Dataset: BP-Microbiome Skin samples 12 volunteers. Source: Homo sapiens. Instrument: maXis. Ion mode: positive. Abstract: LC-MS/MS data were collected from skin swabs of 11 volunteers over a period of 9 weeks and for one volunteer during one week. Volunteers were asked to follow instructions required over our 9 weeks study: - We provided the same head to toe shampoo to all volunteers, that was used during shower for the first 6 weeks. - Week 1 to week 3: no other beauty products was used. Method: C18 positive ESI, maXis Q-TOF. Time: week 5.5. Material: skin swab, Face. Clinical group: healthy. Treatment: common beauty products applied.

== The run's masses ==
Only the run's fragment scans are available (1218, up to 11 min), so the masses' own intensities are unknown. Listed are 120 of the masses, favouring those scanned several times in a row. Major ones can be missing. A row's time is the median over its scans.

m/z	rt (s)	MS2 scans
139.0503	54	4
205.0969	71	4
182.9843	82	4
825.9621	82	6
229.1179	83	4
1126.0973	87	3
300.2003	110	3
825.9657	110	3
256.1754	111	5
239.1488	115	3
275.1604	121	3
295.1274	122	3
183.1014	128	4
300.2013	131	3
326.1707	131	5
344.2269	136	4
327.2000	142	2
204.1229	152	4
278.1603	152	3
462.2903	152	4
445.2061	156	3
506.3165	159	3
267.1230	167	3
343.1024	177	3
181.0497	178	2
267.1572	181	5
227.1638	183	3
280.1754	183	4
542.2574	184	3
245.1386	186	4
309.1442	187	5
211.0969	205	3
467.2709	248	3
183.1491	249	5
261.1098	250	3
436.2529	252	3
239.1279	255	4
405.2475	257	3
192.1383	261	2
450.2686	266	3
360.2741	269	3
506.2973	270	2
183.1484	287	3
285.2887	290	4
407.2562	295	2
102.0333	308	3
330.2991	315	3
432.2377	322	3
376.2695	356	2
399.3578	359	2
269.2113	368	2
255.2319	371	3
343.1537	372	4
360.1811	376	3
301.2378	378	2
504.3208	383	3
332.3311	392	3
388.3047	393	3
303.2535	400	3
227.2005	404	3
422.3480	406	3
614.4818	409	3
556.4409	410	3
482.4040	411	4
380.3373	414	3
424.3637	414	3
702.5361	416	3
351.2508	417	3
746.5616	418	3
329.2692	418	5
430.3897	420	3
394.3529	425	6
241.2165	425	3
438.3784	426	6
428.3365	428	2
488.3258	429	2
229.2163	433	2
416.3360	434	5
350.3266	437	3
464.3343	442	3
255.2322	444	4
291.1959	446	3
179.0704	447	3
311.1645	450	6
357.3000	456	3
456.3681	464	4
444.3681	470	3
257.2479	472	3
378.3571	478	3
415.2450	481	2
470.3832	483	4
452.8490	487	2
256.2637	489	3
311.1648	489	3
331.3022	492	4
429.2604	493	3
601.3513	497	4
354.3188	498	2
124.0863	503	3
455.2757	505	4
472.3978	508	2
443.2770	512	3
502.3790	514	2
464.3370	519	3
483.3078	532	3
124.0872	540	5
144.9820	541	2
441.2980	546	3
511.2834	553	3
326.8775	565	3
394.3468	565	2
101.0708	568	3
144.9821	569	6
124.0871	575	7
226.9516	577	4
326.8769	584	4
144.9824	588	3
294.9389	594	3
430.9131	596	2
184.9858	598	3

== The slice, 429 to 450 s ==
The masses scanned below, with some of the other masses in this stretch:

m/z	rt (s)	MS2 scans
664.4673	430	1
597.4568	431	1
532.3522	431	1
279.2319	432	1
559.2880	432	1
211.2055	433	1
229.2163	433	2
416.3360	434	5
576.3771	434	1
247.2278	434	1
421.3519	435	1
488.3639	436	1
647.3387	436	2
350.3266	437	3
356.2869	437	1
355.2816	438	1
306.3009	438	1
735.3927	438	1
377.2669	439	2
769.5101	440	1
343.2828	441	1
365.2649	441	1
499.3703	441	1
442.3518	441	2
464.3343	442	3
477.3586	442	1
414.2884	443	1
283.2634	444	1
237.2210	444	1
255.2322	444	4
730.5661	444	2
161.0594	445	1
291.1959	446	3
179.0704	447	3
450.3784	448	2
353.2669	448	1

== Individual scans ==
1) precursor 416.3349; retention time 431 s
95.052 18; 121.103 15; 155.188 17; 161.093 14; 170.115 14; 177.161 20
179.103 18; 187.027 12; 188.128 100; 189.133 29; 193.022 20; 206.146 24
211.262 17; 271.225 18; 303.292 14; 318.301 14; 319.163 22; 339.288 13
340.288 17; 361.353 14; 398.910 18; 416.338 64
Composition C23H46NO5+; not identified further. This scan alone may not settle the call. Some main peaks are unassigned, so the spectrum may be mixed.

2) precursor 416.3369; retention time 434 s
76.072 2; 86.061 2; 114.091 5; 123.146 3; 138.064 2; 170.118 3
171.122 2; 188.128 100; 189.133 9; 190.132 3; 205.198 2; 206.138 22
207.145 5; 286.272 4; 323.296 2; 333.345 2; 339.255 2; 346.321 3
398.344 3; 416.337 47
Likely formula C23H45NO5 ([M+H]+, ion C23H46NO5+). Class: Fatty Acyls.
Structure candidates for C23H45NO5 [M+H]+, most likely first: CCCCCCCCCCCCCC(=O)OCCCNC(=O)C(O)C(C)(C)CO (in silico), p=0.14 | none of these, p=0.86
Peak formulas, by exact mass: m/z 416.337 precursor | m/z 206.138 C9H20NO4+ | m/z 188.128 C9H18NO3+ | m/z 114.091 C6H12NO+

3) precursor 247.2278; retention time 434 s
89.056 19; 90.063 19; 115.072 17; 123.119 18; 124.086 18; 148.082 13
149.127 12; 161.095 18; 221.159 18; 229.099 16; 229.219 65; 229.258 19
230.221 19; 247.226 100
Ion formula probably C14H31O3+. This scan alone may not settle the call. Some main peaks are unassigned, so the spectrum may be mixed.

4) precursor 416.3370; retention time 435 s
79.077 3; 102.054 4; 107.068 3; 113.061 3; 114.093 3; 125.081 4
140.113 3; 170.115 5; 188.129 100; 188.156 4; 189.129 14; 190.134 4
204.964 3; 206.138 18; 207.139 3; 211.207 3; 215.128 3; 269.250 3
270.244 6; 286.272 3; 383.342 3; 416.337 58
Likely formula C23H45NO5 ([M+H]+, ion C23H46NO5+). Class: Fatty Acyls.
Structure candidates for C23H45NO5 [M+H]+, most likely first: CCCCCCCCCCCCCC(=O)OCCCNC(=O)C(O)C(C)(C)CO (in silico), p=0.14 | none of these, p=0.86
Peak formulas, by exact mass: m/z 416.337 precursor | m/z 270.244 C16H32NO2+ | m/z 206.138 C9H20NO4+ | m/z 189.129 C13H17O+ | m/z 188.129 C9H18NO3+ | m/z 102.054 C4H8NO2+

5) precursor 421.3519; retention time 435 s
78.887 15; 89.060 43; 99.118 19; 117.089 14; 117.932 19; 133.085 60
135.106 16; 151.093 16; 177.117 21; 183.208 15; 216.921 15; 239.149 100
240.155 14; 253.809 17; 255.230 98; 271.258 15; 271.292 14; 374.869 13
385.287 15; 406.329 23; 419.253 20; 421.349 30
Likely formula C23H48O6 ([M+H]+, ion C23H49O6+). Some main peaks are unassigned, so the spectrum may be mixed.

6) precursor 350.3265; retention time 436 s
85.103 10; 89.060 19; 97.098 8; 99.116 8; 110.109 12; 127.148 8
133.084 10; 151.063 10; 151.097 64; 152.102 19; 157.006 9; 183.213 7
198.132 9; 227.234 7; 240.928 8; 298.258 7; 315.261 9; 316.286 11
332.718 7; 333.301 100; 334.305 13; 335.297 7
Tentatively 2-[2-(2-tridecoxyethoxy)ethoxy]ethanol, CCCCCCCCCCCCCOCCOCCOCCO or a related isomer (C19H40O4, [M+NH4]+). Class: Organooxygen compounds.
Peak formulas, by exact mass: m/z 333.301 C19H41O4+ (loss of NH3) | m/z 316.286 C18H38NO3+ | m/z 151.097 C6H15O4+ | m/z 127.148 C9H19+ | m/z 99.116 C7H15+

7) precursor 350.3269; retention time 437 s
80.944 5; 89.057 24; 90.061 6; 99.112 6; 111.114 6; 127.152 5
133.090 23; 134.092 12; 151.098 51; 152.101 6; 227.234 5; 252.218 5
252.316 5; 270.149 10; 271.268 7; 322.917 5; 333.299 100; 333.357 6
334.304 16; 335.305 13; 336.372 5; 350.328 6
Ion formula probably C19H44NO4+. This scan alone may not settle the call.

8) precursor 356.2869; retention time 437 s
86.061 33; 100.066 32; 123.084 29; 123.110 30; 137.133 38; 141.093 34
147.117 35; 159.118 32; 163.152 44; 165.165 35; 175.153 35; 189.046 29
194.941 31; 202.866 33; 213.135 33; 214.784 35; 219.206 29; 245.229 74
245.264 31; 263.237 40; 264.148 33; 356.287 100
Ion formula probably C21H39O4+. What was isolated is the M+1 isotope of that ion.

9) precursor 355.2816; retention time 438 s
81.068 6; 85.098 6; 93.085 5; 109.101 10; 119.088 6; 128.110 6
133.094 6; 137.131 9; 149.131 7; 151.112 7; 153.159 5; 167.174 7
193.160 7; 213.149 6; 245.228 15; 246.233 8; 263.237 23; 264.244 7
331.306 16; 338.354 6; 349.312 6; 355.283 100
Comes out with scan 6, and together they fit one molecule, C19H40O4, as [M+NH4]+ there and [M+Na]+ here. From this scan alone: Ion formula probably C21H39O4+. This scan alone may not settle the call.

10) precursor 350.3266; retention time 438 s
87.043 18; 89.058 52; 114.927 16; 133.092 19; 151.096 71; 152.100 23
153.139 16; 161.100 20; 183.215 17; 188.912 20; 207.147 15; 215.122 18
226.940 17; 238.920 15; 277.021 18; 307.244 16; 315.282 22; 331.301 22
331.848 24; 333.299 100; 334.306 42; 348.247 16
Ion formula probably C19H44NO4+. Some main peaks are unassigned, so the spectrum may be mixed.

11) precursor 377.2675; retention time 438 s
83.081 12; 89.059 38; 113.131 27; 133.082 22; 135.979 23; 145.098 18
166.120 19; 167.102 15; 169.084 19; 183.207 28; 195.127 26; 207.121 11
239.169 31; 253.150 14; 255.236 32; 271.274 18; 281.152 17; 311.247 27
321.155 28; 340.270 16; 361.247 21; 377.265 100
Comes out with scan 6, and together they fit one molecule, C19H40O4, as [M+NH4]+ there and [M+2Na-H]+ here. From this scan alone: Ion formula probably C21H38NaO4+. This ion alone may not settle the call. Some main peaks are unassigned, so the spectrum may be mixed.

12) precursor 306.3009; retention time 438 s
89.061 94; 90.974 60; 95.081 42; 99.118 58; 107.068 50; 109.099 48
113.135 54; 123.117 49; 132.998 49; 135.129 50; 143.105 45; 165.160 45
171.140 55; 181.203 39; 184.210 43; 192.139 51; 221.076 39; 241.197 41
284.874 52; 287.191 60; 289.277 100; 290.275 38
Low-mass fragments fit 89.061 C4H9O2+. Often a marker: 89.061 (polyethylene glycol unit); isomers are possible.

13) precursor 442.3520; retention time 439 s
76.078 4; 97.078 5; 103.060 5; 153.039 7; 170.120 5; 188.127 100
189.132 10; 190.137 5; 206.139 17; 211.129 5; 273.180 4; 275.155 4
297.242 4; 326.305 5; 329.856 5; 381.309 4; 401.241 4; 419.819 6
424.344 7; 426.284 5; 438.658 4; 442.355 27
Ion formula probably C25H48NO5+.
Structure candidates for C25H47NO5 [M+H]+, most likely first: CC(C)(C)C(=O)CCC(NC(=O)CCCCCCCCCCCCCCCO)C(=O)O, p=0.10 | none of these, p=0.90
Peak formulas, by exact mass: m/z 442.355 precursor | m/z 424.344 C25H46NO4+ (loss of H2O) | m/z 326.305 C20H40NO2+ | m/z 297.242 C18H33O3+ | m/z 206.139 C9H20NO4+ | m/z 188.127 C9H18NO3+

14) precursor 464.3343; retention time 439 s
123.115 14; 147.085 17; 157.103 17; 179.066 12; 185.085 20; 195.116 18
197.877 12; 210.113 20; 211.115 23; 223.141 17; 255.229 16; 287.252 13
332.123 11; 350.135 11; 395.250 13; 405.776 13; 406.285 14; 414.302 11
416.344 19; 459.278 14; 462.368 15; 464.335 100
Composition C25H47NNaO5+; not identified further. This ion alone may not settle the call. Some main peaks are unassigned, so the spectrum may be mixed.

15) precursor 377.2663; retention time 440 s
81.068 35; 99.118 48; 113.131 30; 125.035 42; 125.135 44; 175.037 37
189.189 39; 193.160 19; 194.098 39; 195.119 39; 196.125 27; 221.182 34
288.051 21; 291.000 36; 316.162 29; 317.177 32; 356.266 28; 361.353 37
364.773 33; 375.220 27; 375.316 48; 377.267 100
Comes out with scan 6, and together they fit one molecule, C19H40O4, as [M+NH4]+ there and [M+2Na-H]+ here. From this scan alone: Ion formula probably C21H38NaO4+. This ion alone may not settle the call. Some main peaks are unassigned, so the spectrum may be mixed.

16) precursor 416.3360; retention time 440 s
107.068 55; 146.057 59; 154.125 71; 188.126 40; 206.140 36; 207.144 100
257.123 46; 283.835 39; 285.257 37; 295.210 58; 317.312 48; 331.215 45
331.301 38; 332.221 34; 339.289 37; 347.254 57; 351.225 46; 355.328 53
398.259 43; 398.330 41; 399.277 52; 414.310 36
Composition C23H46NO5+; not identified further. This scan alone may not settle the call.

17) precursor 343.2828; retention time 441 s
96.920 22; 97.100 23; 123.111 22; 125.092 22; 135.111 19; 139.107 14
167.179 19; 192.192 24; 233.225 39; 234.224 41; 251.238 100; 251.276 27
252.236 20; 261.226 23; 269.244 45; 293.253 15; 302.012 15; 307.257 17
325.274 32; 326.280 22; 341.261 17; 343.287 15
Ion formula probably C20H39O4+.

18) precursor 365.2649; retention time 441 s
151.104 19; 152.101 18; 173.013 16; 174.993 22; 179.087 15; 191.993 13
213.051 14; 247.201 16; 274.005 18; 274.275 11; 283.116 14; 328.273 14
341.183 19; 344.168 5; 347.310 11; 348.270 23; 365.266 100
Ion formula probably C20H38NaO4+. This ion alone may not settle the call. Some main peaks are unassigned, so the spectrum may be mixed.

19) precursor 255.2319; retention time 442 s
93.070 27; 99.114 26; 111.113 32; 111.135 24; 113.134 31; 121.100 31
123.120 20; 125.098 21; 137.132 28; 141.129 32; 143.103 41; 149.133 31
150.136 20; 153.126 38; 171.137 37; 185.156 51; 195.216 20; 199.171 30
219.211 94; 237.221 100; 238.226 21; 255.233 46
Composition C16H31O2+; not identified further.

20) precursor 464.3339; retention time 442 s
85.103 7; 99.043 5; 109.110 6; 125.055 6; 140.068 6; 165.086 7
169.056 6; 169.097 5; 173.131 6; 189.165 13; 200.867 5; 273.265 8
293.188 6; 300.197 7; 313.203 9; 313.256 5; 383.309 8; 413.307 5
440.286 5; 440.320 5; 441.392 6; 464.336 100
Composition C25H47NNaO5+; not identified further. This ion alone may not settle the call.

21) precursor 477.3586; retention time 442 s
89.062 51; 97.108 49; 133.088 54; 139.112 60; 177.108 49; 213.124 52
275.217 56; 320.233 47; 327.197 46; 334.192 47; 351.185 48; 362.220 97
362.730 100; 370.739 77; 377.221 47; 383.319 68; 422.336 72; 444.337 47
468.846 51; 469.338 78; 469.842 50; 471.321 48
Ion formula probably C29H49O5+. This scan alone may not settle the call. Some main peaks are unassigned, so the spectrum may be mixed.

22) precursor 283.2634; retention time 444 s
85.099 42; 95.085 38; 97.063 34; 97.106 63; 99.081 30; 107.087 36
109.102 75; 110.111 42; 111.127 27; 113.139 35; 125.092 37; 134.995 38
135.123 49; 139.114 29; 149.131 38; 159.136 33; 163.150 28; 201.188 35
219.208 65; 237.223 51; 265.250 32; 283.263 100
Tentatively the lipid FA 16:1 ethyl ester (C18H34O2, [M+H]+). Some main peaks are unassigned, so the spectrum may be mixed.

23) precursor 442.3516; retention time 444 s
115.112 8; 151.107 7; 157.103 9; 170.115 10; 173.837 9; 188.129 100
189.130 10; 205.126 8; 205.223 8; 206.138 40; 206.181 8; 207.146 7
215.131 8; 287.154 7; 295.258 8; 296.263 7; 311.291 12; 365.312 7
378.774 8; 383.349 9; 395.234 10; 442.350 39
Ion formula probably C25H48NO5+.
Peak formulas, by exact mass: m/z 442.350 precursor | m/z 383.349 C24H47O3+ (loss of CHNO2) | m/z 206.138 C9H20NO4+ | m/z 188.129 C9H18NO3+ | m/z 115.112 C7H15O+

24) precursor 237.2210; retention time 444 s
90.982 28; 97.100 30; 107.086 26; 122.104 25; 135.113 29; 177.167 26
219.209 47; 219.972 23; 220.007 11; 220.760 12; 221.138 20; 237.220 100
Ion formula probably C16H29O+.

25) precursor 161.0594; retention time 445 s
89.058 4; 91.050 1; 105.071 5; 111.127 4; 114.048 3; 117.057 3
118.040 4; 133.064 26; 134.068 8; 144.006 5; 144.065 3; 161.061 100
Composition C10H9O2+; not identified further. May be an in-source fragment.

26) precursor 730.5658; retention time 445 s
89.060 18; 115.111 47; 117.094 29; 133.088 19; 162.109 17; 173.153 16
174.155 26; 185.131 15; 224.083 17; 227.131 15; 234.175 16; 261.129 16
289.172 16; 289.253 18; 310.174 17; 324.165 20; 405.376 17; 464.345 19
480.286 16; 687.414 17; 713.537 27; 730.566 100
Ion formula probably C37H80NO12+. This ion alone may not settle the call.
Peak formulas, by exact mass: m/z 730.566 precursor | m/z 713.537 C37H77O12+ (loss of NH3) | m/z 324.165 C13H26NO8+ | m/z 289.253 C20H33O+ | m/z 261.129 C19H17O+ | m/z 185.131 C14H17+ | m/z 173.153 C10H21O2+ | m/z 115.111 C7H15O+ | m/z 89.060 C4H9O2+

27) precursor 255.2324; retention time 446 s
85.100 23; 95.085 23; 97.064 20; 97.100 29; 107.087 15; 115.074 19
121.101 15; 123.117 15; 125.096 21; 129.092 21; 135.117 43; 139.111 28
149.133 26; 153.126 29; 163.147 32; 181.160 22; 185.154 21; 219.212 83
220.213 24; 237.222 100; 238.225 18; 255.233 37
Composition C16H31O2+; not identified further.
Peak formulas, by exact mass: m/z 255.233 precursor | m/z 237.222 C16H29O+ (loss of H2O) | m/z 219.212 C16H27+ (loss of 2 H2O) | m/z 185.154 C11H21O2+ (loss of C5H10) | m/z 153.126 C10H17O+ | m/z 139.111 C9H15O+ | m/z 135.117 C10H15+ | m/z 129.092 C7H13O2+ | m/z 125.096 C8H13O+ | m/z 123.117 C9H15+ | m/z 121.101 C9H13+ | m/z 115.074 C6H11O2+ | m/z 107.087 C8H11+ | m/z 97.064 C6H9O+ | m/z 95.085 C7H11+ | m/z 85.100 C6H13+

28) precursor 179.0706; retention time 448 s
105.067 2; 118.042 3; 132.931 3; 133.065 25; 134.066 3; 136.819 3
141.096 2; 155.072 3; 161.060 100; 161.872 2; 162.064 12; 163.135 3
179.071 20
Tentatively 4-Methoxycinnamic acid, COc1ccc(C=CC(=O)O)cc1 or a related isomer (C10H10O3, [M+H]+). This scan alone may not settle the call.
Structure candidates for C10H10O3 [M+H]+, most likely first: 4-Methoxycinnamic acid, COc1ccc(C=CC(=O)O)cc1, p=0.32 | none of these, p=0.68
Peak formulas, by exact mass: m/z 179.071 precursor | m/z 161.060 C10H9O2+ (loss of H2O) | m/z 133.065 C9H9O+ (loss of CH2O2)

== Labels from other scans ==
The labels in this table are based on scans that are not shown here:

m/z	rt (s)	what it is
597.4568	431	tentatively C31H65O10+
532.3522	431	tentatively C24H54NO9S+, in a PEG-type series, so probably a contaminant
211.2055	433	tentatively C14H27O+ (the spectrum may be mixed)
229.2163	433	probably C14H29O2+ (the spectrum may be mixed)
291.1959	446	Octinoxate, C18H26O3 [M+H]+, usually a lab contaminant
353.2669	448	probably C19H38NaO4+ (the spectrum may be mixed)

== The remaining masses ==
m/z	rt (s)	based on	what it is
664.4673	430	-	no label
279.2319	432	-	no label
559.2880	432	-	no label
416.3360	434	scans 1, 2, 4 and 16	probably C23H45NO5 [M+H]+
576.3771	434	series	probably a PEG-type polymer or detergent, one of a series with steps of C2H4O
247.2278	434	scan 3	tentatively C14H31O3+ (the spectrum may be mixed)
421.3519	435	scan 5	probably C23H48O6 [M+H]+ (the spectrum may be mixed)
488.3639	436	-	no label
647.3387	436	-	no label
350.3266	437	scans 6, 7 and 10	tentatively 2-[2-(2-tridecoxyethoxy)ethoxy]ethanol or an isomer, C19H40O4 [M+NH4]+, usually a lab contaminant
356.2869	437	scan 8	perhaps an isotope peak of C21H39O4+
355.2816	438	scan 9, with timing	tentatively C21H39O4+, though it may just be [M+Na]+ of the molecule that gives 350.3266 (tentatively 2-[2-(2-tridecoxyethoxy)ethoxy]ethanol or an isomer), usually a lab contaminant
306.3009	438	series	probably a PEG-type polymer or detergent, one of a series with steps of C2H4O
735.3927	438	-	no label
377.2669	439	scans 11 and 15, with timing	tentatively C21H38NaO4+ (the spectrum may be mixed), though it may just be [M+2Na-H]+ of the molecule that gives 350.3266 (tentatively 2-[2-(2-tridecoxyethoxy)ethoxy]ethanol or an isomer), usually a lab contaminant
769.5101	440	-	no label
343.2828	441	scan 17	tentatively C20H39O4+
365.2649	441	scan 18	tentatively C20H38NaO4+ (the spectrum may be mixed)
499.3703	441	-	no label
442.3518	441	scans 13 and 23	tentatively C25H48NO5+
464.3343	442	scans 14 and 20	probably C25H47NNaO5+ (the spectrum may be mixed)
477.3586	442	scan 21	tentatively C29H49O5+ (the spectrum may be mixed)
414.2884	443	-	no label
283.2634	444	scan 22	tentatively FA 16:1 ethyl ester, C18H34O2 [M+H]+ (the spectrum may be mixed)
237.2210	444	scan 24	tentatively C16H29O+
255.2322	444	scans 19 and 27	probably C16H31O2+
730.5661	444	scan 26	tentatively C37H80NO12+
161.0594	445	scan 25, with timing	probably [M+H-H2O]+ of the molecule that gives 179.0704 (tentatively 4-Methoxycinnamic acid or an isomer)
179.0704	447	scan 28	tentatively 4-Methoxycinnamic acid or an isomer, C10H10O3 [M+H]+
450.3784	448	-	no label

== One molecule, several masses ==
- At 447 s, 2 masses probably come from one molecule, tentatively 4-Methoxycinnamic acid or an isomer (C10H10O3): 179.0704 [M+H]+ and 161.0594 [M+H-H2O]+.